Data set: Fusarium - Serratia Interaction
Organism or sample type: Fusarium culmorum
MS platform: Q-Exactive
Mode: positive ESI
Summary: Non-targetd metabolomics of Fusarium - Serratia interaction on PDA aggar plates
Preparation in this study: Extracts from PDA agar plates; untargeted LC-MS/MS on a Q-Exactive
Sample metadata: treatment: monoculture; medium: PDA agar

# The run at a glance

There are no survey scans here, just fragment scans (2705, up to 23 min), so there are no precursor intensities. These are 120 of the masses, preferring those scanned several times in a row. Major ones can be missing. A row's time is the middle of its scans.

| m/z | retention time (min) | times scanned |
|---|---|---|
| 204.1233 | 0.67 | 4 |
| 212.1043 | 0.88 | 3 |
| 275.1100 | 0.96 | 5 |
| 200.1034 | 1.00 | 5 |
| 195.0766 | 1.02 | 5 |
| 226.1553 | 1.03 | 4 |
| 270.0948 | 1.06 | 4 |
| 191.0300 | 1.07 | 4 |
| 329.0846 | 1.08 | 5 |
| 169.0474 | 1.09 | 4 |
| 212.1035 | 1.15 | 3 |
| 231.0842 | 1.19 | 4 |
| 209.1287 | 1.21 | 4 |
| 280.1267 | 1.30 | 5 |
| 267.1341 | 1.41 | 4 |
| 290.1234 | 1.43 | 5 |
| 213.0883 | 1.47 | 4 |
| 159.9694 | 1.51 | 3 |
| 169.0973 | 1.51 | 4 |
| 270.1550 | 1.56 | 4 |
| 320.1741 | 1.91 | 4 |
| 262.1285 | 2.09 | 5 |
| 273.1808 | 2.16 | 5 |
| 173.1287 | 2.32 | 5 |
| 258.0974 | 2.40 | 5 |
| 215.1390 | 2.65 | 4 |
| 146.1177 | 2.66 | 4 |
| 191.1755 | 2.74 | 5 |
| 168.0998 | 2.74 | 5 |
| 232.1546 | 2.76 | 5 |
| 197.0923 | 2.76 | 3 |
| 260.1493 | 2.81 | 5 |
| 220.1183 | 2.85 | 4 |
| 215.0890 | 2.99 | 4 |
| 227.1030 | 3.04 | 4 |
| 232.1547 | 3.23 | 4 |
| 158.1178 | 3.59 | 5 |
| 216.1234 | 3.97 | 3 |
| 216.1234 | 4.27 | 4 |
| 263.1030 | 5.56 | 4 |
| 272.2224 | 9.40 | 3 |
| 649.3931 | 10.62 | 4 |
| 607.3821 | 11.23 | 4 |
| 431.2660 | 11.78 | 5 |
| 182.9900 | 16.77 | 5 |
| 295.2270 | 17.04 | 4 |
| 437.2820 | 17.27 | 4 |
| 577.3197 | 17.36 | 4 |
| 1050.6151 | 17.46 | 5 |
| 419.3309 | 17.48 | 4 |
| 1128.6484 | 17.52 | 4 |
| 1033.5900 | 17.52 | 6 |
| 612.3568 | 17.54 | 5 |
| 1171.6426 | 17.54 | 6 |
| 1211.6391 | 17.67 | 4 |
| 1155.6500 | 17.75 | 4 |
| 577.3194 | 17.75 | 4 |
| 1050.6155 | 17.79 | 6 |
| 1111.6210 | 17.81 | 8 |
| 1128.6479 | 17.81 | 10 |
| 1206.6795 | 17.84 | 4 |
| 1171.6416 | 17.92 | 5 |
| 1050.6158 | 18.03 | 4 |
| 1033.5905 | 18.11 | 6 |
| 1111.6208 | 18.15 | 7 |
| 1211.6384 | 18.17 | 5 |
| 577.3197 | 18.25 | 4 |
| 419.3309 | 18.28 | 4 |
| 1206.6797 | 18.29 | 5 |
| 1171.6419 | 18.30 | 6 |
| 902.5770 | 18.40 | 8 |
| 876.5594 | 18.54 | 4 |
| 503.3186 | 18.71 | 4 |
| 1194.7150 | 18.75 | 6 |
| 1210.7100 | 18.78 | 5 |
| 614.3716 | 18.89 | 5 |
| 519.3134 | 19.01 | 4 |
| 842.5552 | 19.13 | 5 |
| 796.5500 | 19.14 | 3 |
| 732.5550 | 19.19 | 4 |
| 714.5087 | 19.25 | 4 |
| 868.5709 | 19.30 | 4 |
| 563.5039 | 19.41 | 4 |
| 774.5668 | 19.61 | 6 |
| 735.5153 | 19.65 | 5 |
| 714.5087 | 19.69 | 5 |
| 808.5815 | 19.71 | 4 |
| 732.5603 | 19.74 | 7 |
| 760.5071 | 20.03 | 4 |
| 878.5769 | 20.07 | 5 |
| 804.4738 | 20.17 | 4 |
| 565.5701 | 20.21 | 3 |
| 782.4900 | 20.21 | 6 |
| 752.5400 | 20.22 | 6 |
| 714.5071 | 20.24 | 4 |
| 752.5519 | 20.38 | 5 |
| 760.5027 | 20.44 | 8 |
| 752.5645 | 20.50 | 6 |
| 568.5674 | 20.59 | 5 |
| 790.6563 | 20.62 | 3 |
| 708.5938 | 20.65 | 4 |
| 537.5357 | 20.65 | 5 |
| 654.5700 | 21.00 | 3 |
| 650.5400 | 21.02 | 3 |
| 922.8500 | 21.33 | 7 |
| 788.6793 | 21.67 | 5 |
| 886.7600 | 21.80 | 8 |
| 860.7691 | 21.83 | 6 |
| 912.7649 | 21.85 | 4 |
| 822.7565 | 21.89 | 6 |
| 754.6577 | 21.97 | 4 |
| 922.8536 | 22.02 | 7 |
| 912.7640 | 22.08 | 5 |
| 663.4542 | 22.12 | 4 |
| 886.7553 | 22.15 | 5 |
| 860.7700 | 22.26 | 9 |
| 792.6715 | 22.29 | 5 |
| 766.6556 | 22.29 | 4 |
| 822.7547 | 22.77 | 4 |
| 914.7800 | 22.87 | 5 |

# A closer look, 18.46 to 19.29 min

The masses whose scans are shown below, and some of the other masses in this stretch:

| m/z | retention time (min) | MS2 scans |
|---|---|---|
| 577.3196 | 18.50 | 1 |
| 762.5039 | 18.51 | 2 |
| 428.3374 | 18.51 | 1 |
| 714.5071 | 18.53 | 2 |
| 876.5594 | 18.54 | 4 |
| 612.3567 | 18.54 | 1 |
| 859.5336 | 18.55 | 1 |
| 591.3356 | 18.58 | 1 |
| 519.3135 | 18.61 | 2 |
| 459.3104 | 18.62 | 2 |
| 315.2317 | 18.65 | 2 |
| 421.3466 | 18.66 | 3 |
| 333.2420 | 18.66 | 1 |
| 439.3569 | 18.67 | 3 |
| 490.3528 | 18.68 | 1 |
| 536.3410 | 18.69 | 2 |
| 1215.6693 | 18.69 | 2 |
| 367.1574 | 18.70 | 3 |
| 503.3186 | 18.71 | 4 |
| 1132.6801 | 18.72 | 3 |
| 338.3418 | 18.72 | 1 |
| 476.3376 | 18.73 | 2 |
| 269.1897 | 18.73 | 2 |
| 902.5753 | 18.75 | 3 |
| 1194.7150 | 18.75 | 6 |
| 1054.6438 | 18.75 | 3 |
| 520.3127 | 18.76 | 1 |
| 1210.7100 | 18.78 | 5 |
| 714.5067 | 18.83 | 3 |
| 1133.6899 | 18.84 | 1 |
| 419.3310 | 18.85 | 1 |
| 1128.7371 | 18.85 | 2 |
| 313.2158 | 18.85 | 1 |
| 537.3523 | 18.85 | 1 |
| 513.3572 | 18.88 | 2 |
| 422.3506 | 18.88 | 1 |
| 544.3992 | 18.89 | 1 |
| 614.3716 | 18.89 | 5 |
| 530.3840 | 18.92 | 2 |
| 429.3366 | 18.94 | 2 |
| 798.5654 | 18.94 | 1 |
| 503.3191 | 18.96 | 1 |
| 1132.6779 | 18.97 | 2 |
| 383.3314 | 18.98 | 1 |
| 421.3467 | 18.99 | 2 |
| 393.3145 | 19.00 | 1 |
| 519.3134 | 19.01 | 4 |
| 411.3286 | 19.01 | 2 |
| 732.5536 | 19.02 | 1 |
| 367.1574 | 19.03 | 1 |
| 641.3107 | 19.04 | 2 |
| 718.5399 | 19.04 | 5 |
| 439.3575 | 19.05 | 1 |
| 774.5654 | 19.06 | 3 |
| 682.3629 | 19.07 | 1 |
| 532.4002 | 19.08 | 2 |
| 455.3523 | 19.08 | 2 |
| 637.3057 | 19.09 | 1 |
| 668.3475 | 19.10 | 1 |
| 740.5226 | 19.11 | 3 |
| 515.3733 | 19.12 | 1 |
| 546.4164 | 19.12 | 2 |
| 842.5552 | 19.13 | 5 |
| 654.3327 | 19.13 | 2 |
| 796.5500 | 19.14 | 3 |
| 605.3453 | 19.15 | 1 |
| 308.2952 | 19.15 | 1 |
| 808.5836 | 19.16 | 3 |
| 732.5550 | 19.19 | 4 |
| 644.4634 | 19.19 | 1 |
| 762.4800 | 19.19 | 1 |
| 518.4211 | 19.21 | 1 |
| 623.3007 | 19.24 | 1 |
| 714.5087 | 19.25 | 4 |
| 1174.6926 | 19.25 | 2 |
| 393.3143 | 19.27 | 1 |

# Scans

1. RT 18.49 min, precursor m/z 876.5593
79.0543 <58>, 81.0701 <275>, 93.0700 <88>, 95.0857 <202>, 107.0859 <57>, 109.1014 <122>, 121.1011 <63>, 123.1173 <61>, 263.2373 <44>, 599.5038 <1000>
phosphatidylinositol; PI 36:4; C45H79O13P; [M+NH4]+. Only the total of carbons and double bonds is known.
Peaks:
599.5038 = C39H67O4+
263.2373 = C18H31O+
123.1173 = C9H15+
121.1011 = C9H13+
109.1014 = C8H13+
107.0859 = C8H11+
95.0857 = C7H11+
93.0700 = C7H9+
81.0701 = C6H9+
79.0543 = C6H7+

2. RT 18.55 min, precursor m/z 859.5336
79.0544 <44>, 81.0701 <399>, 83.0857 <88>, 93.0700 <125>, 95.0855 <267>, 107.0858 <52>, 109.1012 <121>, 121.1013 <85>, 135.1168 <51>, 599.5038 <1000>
Elutes with scan 1, and the two masses fit one molecule, C45H79O13P, as [M+NH4]+ there and [M+H]+ here. So this ion is probably C45H80O13P+.
Peaks:
599.5038 = C39H67O4+
135.1168 = C10H15+
121.1013 = C9H13+
109.1012 = C8H13+
107.0858 = C8H11+
95.0855 = C7H11+
93.0700 = C7H9+
83.0857 = C6H11+
81.0701 = C6H9+
79.0544 = C6H7+

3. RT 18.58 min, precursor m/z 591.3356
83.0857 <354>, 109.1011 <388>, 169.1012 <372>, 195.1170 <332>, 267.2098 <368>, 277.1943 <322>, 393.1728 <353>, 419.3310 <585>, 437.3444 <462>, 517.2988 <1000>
By mass alone: 169.1012 C13H13+, 109.1011 C8H13+, 83.0857 C6H11+. Ranked ion formulas (unconfirmed): C33H51O7S+, score 0.12.

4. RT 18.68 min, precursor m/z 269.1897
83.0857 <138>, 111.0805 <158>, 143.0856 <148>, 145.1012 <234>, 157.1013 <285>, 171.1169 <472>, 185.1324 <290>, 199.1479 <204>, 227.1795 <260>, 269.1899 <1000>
Ion formula C19H25O+; adduct and structure open. (p = 1.00).
Peaks:
269.1899 = C19H25O+ precursor
227.1795 = C17H23+ (C2H2O lost)
199.1479 = C15H19+ (C4H6O lost)
185.1324 = C14H17+ (C5H8O lost)
171.1169 = C13H15+ (C6H10O lost)
157.1013 = C12H13+
145.1012 = C11H13+
143.0856 = C11H11+
111.0805 = C7H11O+
83.0857 = C6H11+

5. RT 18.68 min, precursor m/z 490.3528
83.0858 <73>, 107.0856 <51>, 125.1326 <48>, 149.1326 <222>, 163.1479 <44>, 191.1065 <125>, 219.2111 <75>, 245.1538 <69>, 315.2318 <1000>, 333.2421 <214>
Level 4: C29H48NO5+.
Peaks:
333.2421 = C21H33O3+
315.2318 = C21H31O2+
245.1538 = C16H21O2+
219.2111 = C16H27+
191.1065 = C12H15O2+
163.1479 = C12H19+
149.1326 = C11H17+
125.1326 = C9H17+
107.0856 = C8H11+
83.0858 = C6H11+

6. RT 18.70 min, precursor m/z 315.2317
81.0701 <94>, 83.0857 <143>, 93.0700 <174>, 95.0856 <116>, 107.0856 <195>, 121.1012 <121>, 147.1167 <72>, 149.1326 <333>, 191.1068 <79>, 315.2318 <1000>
Ion formula C21H31O2+; adduct and structure open. (p = 0.99).
Peaks:
315.2318 = C21H31O2+ precursor
191.1068 = C12H15O2+
149.1326 = C11H17+
147.1167 = C11H15+
121.1012 = C9H13+
107.0856 = C8H11+
95.0856 = C7H11+
93.0700 = C7H9+
83.0857 = C6H11+
81.0701 = C6H9+

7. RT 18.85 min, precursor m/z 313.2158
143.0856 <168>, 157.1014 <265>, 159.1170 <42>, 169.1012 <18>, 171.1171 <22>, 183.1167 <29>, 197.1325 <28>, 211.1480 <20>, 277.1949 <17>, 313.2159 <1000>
Ion formula C21H29O2+; adduct and structure open. (p = 0.95).
Peaks:
313.2159 = C21H29O2+ precursor
277.1949 = C21H25+ (2 H2O lost)
211.1480 = C16H19+
197.1325 = C15H17+
183.1167 = C14H15+
171.1171 = C13H15+
169.1012 = C13H13+
159.1170 = C12H15+
157.1014 = C12H13+
143.0856 = C11H11+

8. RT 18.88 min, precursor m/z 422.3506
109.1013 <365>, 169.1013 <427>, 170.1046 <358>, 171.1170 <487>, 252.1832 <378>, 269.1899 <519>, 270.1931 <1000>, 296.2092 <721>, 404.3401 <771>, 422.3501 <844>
Best ion formula, uncertain: C30H45O+. The selected precursor is its M+1 isotope peak.

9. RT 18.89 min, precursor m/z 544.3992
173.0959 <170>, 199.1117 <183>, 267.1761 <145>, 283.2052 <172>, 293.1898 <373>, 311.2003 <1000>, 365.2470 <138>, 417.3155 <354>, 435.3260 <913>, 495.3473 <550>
Likely formula C33H50O5 ([M+NH4]+, ion C33H54NO5+). (p = 0.96).
Peaks:
495.3473 = C32H47O4+
435.3260 = C30H43O2+
417.3155 = C30H41O+
311.2003 = C21H27O2+
293.1898 = C21H25O+
283.2052 = C20H27O+
199.1117 = C14H15O+
173.0959 = C12H13O+

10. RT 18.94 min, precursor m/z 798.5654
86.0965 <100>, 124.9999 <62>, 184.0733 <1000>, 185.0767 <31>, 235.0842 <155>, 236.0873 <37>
[M+H]+ of PC 36:4;O, C44H80NO9P. (p = 0.96).
Peaks:
235.0842 = C12H13NO4+•
184.0733 = C5H15NO4P+
124.9999 = C2H6O4P+
86.0965 = C5H12N+

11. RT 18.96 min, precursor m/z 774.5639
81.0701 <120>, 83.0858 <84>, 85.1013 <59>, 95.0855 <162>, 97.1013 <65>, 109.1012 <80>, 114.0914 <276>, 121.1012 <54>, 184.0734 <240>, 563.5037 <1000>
[M+H]+ of C42H80NO9P; a weak lead is CCCCCCCCC=CCCCCCCCC(=O)OC(COC(=O)CCCCCCCCCCCC)COP(=O)(O)OCCNC(=O)CCCCC or something close to it. (p = 0.53).
Peaks:
563.5037 = C36H67O4+
184.0734 = C5H15NO4P+
121.1012 = C9H13+
114.0914 = C6H12NO+
109.1012 = C8H13+
97.1013 = C7H13+
95.0855 = C7H11+
85.1013 = C6H13+
83.0858 = C6H11+
81.0701 = C6H9+

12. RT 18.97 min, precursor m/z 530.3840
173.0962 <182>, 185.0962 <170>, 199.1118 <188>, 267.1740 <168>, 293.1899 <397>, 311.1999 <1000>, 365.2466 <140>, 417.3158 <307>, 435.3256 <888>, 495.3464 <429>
Likely formula C32H48O5 ([M+NH4]+, ion C32H52NO5+). (p = 0.92).
Peaks:
495.3464 = C32H47O4+ (H2O + NH3 lost)
435.3256 = C30H43O2+
417.3158 = C30H41O+
311.1999 = C21H27O2+
267.1740 = C19H23O+
199.1118 = C14H15O+
185.0962 = C13H13O+
173.0962 = C12H13O+

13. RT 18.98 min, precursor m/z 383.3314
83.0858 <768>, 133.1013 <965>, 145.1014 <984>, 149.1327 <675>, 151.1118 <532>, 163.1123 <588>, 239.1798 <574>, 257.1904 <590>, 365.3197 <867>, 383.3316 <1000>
Ion formula C27H43O+; adduct and structure open. (p = 1.00).
Peaks:
383.3316 = C27H43O+ precursor
365.3197 = C27H41+ (H2O lost)
257.1904 = C18H25O+
239.1798 = C18H23+
163.1123 = C11H15O+
151.1118 = C10H15O+
149.1327 = C11H17+
145.1014 = C11H13+
133.1013 = C10H13+
83.0858 = C6H11+

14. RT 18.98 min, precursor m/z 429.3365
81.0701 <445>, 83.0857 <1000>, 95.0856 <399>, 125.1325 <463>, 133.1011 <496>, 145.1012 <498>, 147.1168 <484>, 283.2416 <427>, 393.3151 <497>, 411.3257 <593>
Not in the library, but it fragments like Ergosterol (CC(C)C(C)C=CC(C)C1CCC2C3=CC=C4CC(O)CCC4(C)C3CCC21C) offset by +31.9898 = +O2. Likely C28H44O3, observed as [M+H]+. The formula is firmer than the structure.
Peaks:
411.3257 = C28H43O2+ (H2O lost)
147.1168 = C11H15+
145.1012 = C11H13+
133.1011 = C10H13+
125.1325 = C9H17+
95.0856 = C7H11+
83.0857 = C6H11+
81.0701 = C6H9+

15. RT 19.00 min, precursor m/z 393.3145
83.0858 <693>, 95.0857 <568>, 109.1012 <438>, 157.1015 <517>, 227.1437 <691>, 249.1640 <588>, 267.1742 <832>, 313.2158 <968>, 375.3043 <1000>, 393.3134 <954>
Elutes with scan 14, and together they fit one molecule, C28H44O3, as [M+H]+ there and [M+H-2H2O]+ here. That would make the ion C28H41O+.
Peaks:
393.3134 = C28H41O+ precursor
375.3043 = C28H39+ (H2O lost)
267.1742 = C19H23O+
249.1640 = C19H21+
227.1437 = C16H19O+
157.1015 = C12H13+
109.1012 = C8H13+
95.0857 = C7H11+
83.0858 = C6H11+

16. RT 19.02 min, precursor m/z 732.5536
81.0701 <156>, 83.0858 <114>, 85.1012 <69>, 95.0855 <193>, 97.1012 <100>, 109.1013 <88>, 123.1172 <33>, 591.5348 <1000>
Lipid: PE 35:1 (C40H78NO8P, [M+H]+).
Peaks:
591.5348 = C38H71O4+
109.1013 = C8H13+
97.1012 = C7H13+
95.0855 = C7H11+
85.1012 = C6H13+
83.0858 = C6H11+
81.0701 = C6H9+

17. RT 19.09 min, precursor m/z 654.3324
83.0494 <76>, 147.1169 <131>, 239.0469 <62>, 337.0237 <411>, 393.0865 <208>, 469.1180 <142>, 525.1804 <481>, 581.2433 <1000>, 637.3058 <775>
Tentatively CC(C)(C)c1ccc(OP2(=O)OCC3(CO2)COP(=O)(Oc2ccc(C(C)(C)C)cc2C(C)(C)C)OC3)c(C(C)(C)C)c1 (C33H50O8P2, [M+NH4]+). (p = 0.66). Likely class: Organic phosphoric acids and derivatives.
Peaks:
637.3058 = C33H51O8P2+ (NH3 lost)
581.2433 = C29H43O8P2+ (C4H11N lost)
525.1804 = C25H35O8P2+
469.1180 = C21H27O8P2+
393.0865 = C15H23O8P2+
337.0237 = C11H15O8P2+
239.0469 = C11H12O4P+
147.1169 = C11H15+
83.0494 = C5H7O+
Candidates for C33H50O8P2 [M+NH4]+, with the chance of each:
CC(C)(C)c1ccc(OP2(=O)OCC3(CO2)COP(=O)(Oc2ccc(C(C)(C)C)cc2C(C)(C)C)OC3)c(C(C)(C)C)c1 66%
something else 34%

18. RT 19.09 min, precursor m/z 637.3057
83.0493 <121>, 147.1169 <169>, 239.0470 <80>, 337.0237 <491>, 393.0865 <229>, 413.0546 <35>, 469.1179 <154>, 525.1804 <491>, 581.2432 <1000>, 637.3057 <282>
Appears at about the same time as scan 17, and together they fit one molecule, C33H50O8P2, as [M+NH4]+ there and [M+H]+ here. The ion is then C33H51O8P2+.
Peaks:
637.3057 = C33H51O8P2+ precursor
581.2432 = C29H43O8P2+ (C4H8 lost)
525.1804 = C25H35O8P2+
469.1179 = C21H27O8P2+
393.0865 = C15H23O8P2+
337.0237 = C11H15O8P2+
239.0470 = C11H12O4P+
147.1169 = C11H15+
83.0493 = C5H7O+

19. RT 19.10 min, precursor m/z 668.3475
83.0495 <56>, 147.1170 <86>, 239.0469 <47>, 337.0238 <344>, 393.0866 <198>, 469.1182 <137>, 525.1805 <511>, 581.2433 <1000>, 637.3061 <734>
Mass differences fit CH5N to 637.3061. Ranked ion formulas (unconfirmed): C34H54NO10S+, score 0.54. Under C34H54NO10S+: assigned product ions: 637.3061 C33H49O10S+, 581.2433 C29H41O10S+, 525.1805 C25H33O10S+, 469.1182 C21H25O10S+, 393.0866 C15H21O10S+, 337.0238 C11H13O10S+, 147.1170 C11H15+, 83.0495 C5H7O+.

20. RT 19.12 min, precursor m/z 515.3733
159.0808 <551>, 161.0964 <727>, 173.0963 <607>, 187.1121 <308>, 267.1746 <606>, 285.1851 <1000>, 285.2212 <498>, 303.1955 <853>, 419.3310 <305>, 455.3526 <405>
Ion formula C32H51O5+; adduct and structure open. (p = 0.92).
Peaks:
455.3526 = C30H47O3+ (C2H4O2 lost)
419.3310 = C30H43O+
303.1955 = C19H27O3+
285.2212 = C20H29O+
285.1851 = C19H25O2+
267.1746 = C19H23O+
187.1121 = C13H15O+
173.0963 = C12H13O+
161.0964 = C11H13O+
159.0808 = C11H11O+

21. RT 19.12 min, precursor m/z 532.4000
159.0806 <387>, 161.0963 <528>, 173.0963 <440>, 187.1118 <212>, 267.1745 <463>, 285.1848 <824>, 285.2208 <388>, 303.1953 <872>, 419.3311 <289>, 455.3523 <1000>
Best ion formula, uncertain: C32H54NO5+. (p = 0.78).
Peaks:
455.3523 = C30H47O3+ (C2H7NO2 lost)
419.3311 = C30H43O+
303.1953 = C19H27O3+
285.2208 = C20H29O+
285.1848 = C19H25O2+
267.1745 = C19H23O+
187.1118 = C13H15O+
173.0963 = C12H13O+
161.0963 = C11H13O+
159.0806 = C11H11O+

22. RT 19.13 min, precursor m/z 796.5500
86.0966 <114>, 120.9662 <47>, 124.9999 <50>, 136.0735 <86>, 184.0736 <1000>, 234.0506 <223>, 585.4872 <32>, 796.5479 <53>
Elutes with scan 11, and together they fit one molecule, C42H80NO9P, as [M+H]+ there and [M+Na]+ here. Going by this scan only: Likely formula C44H78NO9P ([M+H]+, ion C44H79NO9P+). (p = 0.92). Likely class: Glycerophospholipids.
Peaks:
796.5479 = C44H79NO9P+ precursor
184.0736 = C5H15NO4P+
124.9999 = C2H6O4P+
86.0966 = C5H12N+

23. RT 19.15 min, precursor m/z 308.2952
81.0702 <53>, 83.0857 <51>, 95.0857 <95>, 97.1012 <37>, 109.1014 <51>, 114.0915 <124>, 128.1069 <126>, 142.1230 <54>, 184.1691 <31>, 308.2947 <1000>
Likely formula C20H37NO ([M+H]+, ion C20H38NO+). (p = 0.85).
Peaks:
308.2947 = C20H38NO+ precursor
184.1691 = C11H22NO+
142.1230 = C8H16NO+
128.1069 = C7H14NO+
114.0915 = C6H12NO+
109.1014 = C8H13+
97.1012 = C7H13+
95.0857 = C7H11+
83.0857 = C6H11+
81.0702 = C6H9+

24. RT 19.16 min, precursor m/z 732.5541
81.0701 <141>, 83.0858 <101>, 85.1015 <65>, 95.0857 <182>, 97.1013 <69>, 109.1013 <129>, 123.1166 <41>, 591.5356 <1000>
[M+H]+ of PE 35:1, C40H78NO8P (rule-based lipid annotation).
Peaks:
591.5356 = C38H71O4+
123.1166 = C9H15+
109.1013 = C8H13+
97.1013 = C7H13+
95.0857 = C7H11+
85.1015 = C6H13+
83.0858 = C6H11+
81.0701 = C6H9+

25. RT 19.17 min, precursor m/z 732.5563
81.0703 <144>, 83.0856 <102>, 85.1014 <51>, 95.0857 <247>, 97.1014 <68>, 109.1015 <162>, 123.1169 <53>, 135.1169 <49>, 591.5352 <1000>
PE 35:1, C40H78NO8P, [M+H]+; phosphatidylethanolamine by its class-specific fragments.
Peaks:
591.5352 = C38H71O4+
135.1169 = C10H15+
123.1169 = C9H15+
109.1015 = C8H13+
97.1014 = C7H13+
95.0857 = C7H11+
85.1014 = C6H13+
83.0856 = C6H11+
81.0703 = C6H9+

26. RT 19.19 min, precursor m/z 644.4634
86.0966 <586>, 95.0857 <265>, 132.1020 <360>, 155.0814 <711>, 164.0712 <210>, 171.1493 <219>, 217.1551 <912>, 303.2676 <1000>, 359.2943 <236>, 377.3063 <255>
Likely formula C37H61N3O6 ([M+H]+, ion C37H62N3O6+). (p = 0.83).
Peaks:
377.3063 = C24H41O3+
359.2943 = C24H39O2+
303.2676 = C21H35O+
217.1551 = C10H21N2O3+
171.1493 = C9H19N2O+
164.0712 = C9H10NO2+
155.0814 = C7H11N2O2+
132.1020 = C6H14NO2+
95.0857 = C7H11+
86.0966 = C5H12N+

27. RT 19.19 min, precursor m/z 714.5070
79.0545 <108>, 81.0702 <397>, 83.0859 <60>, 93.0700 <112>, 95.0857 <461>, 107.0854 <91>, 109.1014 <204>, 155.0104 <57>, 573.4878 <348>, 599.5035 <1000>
Fragments are those of a phosphatidylethanolamine. Mass fits PE 34:3, C39H72NO8P, as [M+H]+.
Peaks:
573.4878 = C37H65O4+
155.0104 = C3H8O5P+
109.1014 = C8H13+
107.0854 = C8H11+
95.0857 = C7H11+
93.0700 = C7H9+
83.0859 = C6H11+
81.0702 = C6H9+
79.0545 = C6H7+

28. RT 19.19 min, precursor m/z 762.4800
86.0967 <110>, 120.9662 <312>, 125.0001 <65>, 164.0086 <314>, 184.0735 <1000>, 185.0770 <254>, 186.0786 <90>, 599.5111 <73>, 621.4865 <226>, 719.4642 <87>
By mass alone: 86.0967 C5H12N+.

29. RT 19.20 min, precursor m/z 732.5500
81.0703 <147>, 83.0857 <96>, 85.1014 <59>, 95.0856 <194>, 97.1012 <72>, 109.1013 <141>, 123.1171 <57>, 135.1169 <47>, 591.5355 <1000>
Ion formula C40H79NO8P+; adduct and structure open. (p = 1.00). Likely class: Glycerophospholipids.
Peaks:
591.5355 = C38H71O4+
135.1169 = C10H15+
123.1171 = C9H15+
109.1013 = C8H13+
97.1012 = C7H13+
95.0856 = C7H11+
85.1014 = C6H13+
83.0857 = C6H11+
81.0703 = C6H9+

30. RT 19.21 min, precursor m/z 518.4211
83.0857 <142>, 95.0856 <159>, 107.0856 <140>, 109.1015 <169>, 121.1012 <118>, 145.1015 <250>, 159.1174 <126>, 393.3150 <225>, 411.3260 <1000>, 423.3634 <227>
Best ion formula, uncertain: C32H56NO4+. (p = 0.59).
Peaks:
423.3634 = C30H47O+
159.1174 = C12H15+
145.1015 = C11H13+
121.1012 = C9H13+
109.1015 = C8H13+
107.0856 = C8H11+
95.0856 = C7H11+
83.0857 = C6H11+

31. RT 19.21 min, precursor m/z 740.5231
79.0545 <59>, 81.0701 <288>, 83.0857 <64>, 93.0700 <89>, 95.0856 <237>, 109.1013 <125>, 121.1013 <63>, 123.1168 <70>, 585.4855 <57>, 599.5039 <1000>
PE 36:4, C41H74NO8P, [M+H]+; phosphatidylethanolamine by its class-specific fragments. Only the total of carbons and double bonds is known.
Peaks:
599.5039 = C39H67O4+
585.4855 = C38H65O4+
123.1168 = C9H15+
121.1013 = C9H13+
109.1013 = C8H13+
95.0856 = C7H11+
93.0700 = C7H9+
83.0857 = C6H11+
81.0701 = C6H9+
79.0545 = C6H7+

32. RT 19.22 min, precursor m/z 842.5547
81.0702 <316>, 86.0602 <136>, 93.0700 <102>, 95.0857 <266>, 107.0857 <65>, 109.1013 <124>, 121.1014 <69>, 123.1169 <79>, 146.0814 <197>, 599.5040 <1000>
Likely formula C45H80NO11P ([M+H]+, ion C45H81NO11P+). (p = 0.80).
Peaks:
599.5040 = C39H67O4+
146.0814 = C6H12NO3+
123.1169 = C9H15+
121.1014 = C9H13+
109.1013 = C8H13+
107.0857 = C8H11+
95.0857 = C7H11+
93.0700 = C7H9+
86.0602 = C4H8NO+
81.0702 = C6H9+

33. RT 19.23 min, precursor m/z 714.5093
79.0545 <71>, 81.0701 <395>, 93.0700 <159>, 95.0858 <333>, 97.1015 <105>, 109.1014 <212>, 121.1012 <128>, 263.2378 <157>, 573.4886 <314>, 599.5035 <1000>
Lipid: PE 34:3 (C39H72NO8P, [M+H]+).
Peaks:
573.4886 = C37H65O4+
263.2378 = C18H31O+
121.1012 = C9H13+
109.1014 = C8H13+
97.1015 = C7H13+
95.0858 = C7H11+
93.0700 = C7H9+
81.0701 = C6H9+
79.0545 = C6H7+

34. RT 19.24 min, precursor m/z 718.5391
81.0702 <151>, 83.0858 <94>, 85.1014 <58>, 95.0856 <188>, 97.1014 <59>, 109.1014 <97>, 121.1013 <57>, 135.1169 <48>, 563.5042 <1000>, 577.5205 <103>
Ion formula C39H77NO8P+; adduct and structure open. (p = 0.95). Likely class: Glycerophospholipids.
Peaks:
577.5205 = C37H69O4+
563.5042 = C36H67O4+
135.1169 = C10H15+
121.1013 = C9H13+
109.1014 = C8H13+
97.1014 = C7H13+
95.0856 = C7H11+
85.1014 = C6H13+
83.0858 = C6H11+
81.0702 = C6H9+

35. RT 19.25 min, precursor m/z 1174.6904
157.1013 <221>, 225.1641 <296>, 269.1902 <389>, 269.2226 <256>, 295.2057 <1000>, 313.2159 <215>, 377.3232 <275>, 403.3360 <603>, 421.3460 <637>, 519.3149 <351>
By mass alone: 157.1013 C12H13+.

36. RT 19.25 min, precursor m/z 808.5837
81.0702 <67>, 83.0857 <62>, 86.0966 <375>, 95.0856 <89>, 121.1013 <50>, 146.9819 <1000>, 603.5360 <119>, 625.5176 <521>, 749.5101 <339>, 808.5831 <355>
Likely formula C44H84NO8P ([M+Na]+, ion C44H84NNaO8P+). (p = 0.72). Likely class: Glycerophospholipids.
Peaks:
808.5831 = C44H84NNaO8P+ precursor
749.5101 = C41H75NaO8P+ (C3H9N lost)
603.5360 = C39H71O4+
146.9819 = C2H5NaO4P+
121.1013 = C9H13+
95.0856 = C7H11+
86.0966 = C5H12N+
83.0857 = C6H11+
81.0702 = C6H9+

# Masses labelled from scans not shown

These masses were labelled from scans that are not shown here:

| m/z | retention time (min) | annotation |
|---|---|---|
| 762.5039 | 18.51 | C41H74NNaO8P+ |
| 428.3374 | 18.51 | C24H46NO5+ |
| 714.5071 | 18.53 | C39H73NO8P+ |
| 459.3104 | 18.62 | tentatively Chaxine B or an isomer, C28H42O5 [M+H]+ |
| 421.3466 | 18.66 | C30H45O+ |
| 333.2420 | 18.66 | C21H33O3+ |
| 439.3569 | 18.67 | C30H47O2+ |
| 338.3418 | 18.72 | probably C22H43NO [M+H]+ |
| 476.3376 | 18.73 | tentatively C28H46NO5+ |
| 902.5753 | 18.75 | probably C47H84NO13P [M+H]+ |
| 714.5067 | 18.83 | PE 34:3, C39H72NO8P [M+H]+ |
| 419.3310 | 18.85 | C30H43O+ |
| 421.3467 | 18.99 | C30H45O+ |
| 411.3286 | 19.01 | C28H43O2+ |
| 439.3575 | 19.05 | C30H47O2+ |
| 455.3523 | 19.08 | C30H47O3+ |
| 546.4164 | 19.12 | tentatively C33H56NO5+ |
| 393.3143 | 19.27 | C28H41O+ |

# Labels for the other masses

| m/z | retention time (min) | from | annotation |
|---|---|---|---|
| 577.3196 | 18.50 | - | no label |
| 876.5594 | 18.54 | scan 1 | PI 36:4, C45H79O13P [M+NH4]+ |
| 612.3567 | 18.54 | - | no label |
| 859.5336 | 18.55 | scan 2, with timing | probably [M+H]+ of the molecule that gives 876.5594 (PI 36:4) |
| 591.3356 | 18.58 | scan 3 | no label |
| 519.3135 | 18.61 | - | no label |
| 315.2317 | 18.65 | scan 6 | C21H31O2+ |
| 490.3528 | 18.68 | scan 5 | C29H48NO5+ |
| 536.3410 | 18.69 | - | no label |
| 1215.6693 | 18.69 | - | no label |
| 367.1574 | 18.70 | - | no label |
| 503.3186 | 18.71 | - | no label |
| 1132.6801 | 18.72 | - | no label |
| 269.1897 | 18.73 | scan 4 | C19H25O+ |
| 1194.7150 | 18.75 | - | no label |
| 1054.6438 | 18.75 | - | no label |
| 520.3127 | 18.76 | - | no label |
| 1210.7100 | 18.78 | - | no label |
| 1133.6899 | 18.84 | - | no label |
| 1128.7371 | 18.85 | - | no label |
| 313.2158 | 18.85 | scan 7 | C21H29O2+ |
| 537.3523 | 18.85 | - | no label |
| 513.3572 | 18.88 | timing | probably [M+H]+ of the molecule that gives 530.3840 (C32H48O5) |
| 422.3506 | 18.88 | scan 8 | perhaps an isotope peak of C30H45O+ |
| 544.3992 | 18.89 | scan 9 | probably C33H50O5 [M+NH4]+ |
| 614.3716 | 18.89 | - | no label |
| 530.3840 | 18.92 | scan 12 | probably C32H48O5 [M+NH4]+ |
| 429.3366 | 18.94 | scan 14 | probably C28H44O3 [M+H]+ |
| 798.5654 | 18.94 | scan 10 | PC 36:4;O, C44H80NO9P [M+H]+ |
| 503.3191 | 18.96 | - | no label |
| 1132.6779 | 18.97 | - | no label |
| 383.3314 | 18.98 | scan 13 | C27H43O+ |
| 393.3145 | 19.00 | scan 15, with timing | probably [M+H-2H2O]+ of the molecule that gives 429.3366 (C28H44O3) |
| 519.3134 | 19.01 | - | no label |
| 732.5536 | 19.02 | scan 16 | PE 35:1, C40H78NO8P [M+H]+ |
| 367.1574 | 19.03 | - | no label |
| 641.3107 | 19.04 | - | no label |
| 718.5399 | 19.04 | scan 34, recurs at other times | C39H77NO8P+ (perhaps background, or a peak's tail) |
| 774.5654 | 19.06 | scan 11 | tentatively CCCCCCCCC=CCCCCCCCC(=O)OC(COC(=O)CCCCCCCCCCCC)COP(=O)(O)OCCNC(=O)CCCCC or an isomer, C42H80NO9P [M+H]+ |
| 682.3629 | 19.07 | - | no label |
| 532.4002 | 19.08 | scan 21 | tentatively C32H54NO5+ |
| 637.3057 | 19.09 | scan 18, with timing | probably [M+H]+ of the molecule that gives 654.3327 (C33H50O8P2), usually a lab contaminant |
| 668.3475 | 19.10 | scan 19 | no label |
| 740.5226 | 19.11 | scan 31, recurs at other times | PE 36:4, C41H74NO8P [M+H]+ (perhaps background, or a peak's tail) |
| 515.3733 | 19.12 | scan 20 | C32H51O5+ |
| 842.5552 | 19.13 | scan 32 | probably C45H80NO11P [M+H]+ |
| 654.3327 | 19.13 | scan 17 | tentatively CC(C)(C)c1ccc(OP2(=O)OCC3(CO2)COP(=O)(Oc2ccc(C(C)(C)C)cc2C(C)(C)C)OC3)c(C(C)(C)C)c1, C33H50O8P2 [M+NH4]+, usually a lab contaminant |
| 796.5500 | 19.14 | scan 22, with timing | probably C44H78NO9P [M+H]+, though it may just be [M+Na]+ of the molecule that gives 774.5654 (C42H80NO9P) |
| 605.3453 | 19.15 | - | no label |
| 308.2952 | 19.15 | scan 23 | probably C20H37NO [M+H]+ |
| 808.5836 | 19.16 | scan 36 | probably C44H84NO8P [M+Na]+ |
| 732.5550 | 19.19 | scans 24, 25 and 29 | PE 35:1, C40H78NO8P [M+H]+ |
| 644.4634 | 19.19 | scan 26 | probably C37H61N3O6 [M+H]+ |
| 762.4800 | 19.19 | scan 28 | no label |
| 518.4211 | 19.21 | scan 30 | tentatively C32H56NO4+ |
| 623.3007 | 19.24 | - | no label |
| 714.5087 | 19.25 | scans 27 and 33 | PE 34:3, C39H72NO8P [M+H]+ |
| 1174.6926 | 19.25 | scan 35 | no label |

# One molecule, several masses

- At 18.54 min, 2 masses probably come from one molecule, PI 36:4 (C45H79O13P): 876.5594 [M+NH4]+ and 859.5336 [M+H]+.
- At 18.92 min, 2 masses probably come from one molecule, C32H48O5: 530.3840 [M+NH4]+ and 513.3572 [M+H]+.
- At 18.94 min, 2 masses probably come from one molecule, C28H44O3: 429.3366 [M+H]+ and 393.3145 [M+H-2H2O]+.
- At 19.13 min, 2 masses probably come from one molecule, tentatively CC(C)(C)c1ccc(OP2(=O)OCC3(CO2)COP(=O)(Oc2ccc(C(C)(C)C)cc2C(C)(C)C)OC3)c(C(C)(C)C)c1 (C33H50O8P2), usually a lab contaminant: 654.3327 [M+NH4]+ and 637.3057 [M+H]+.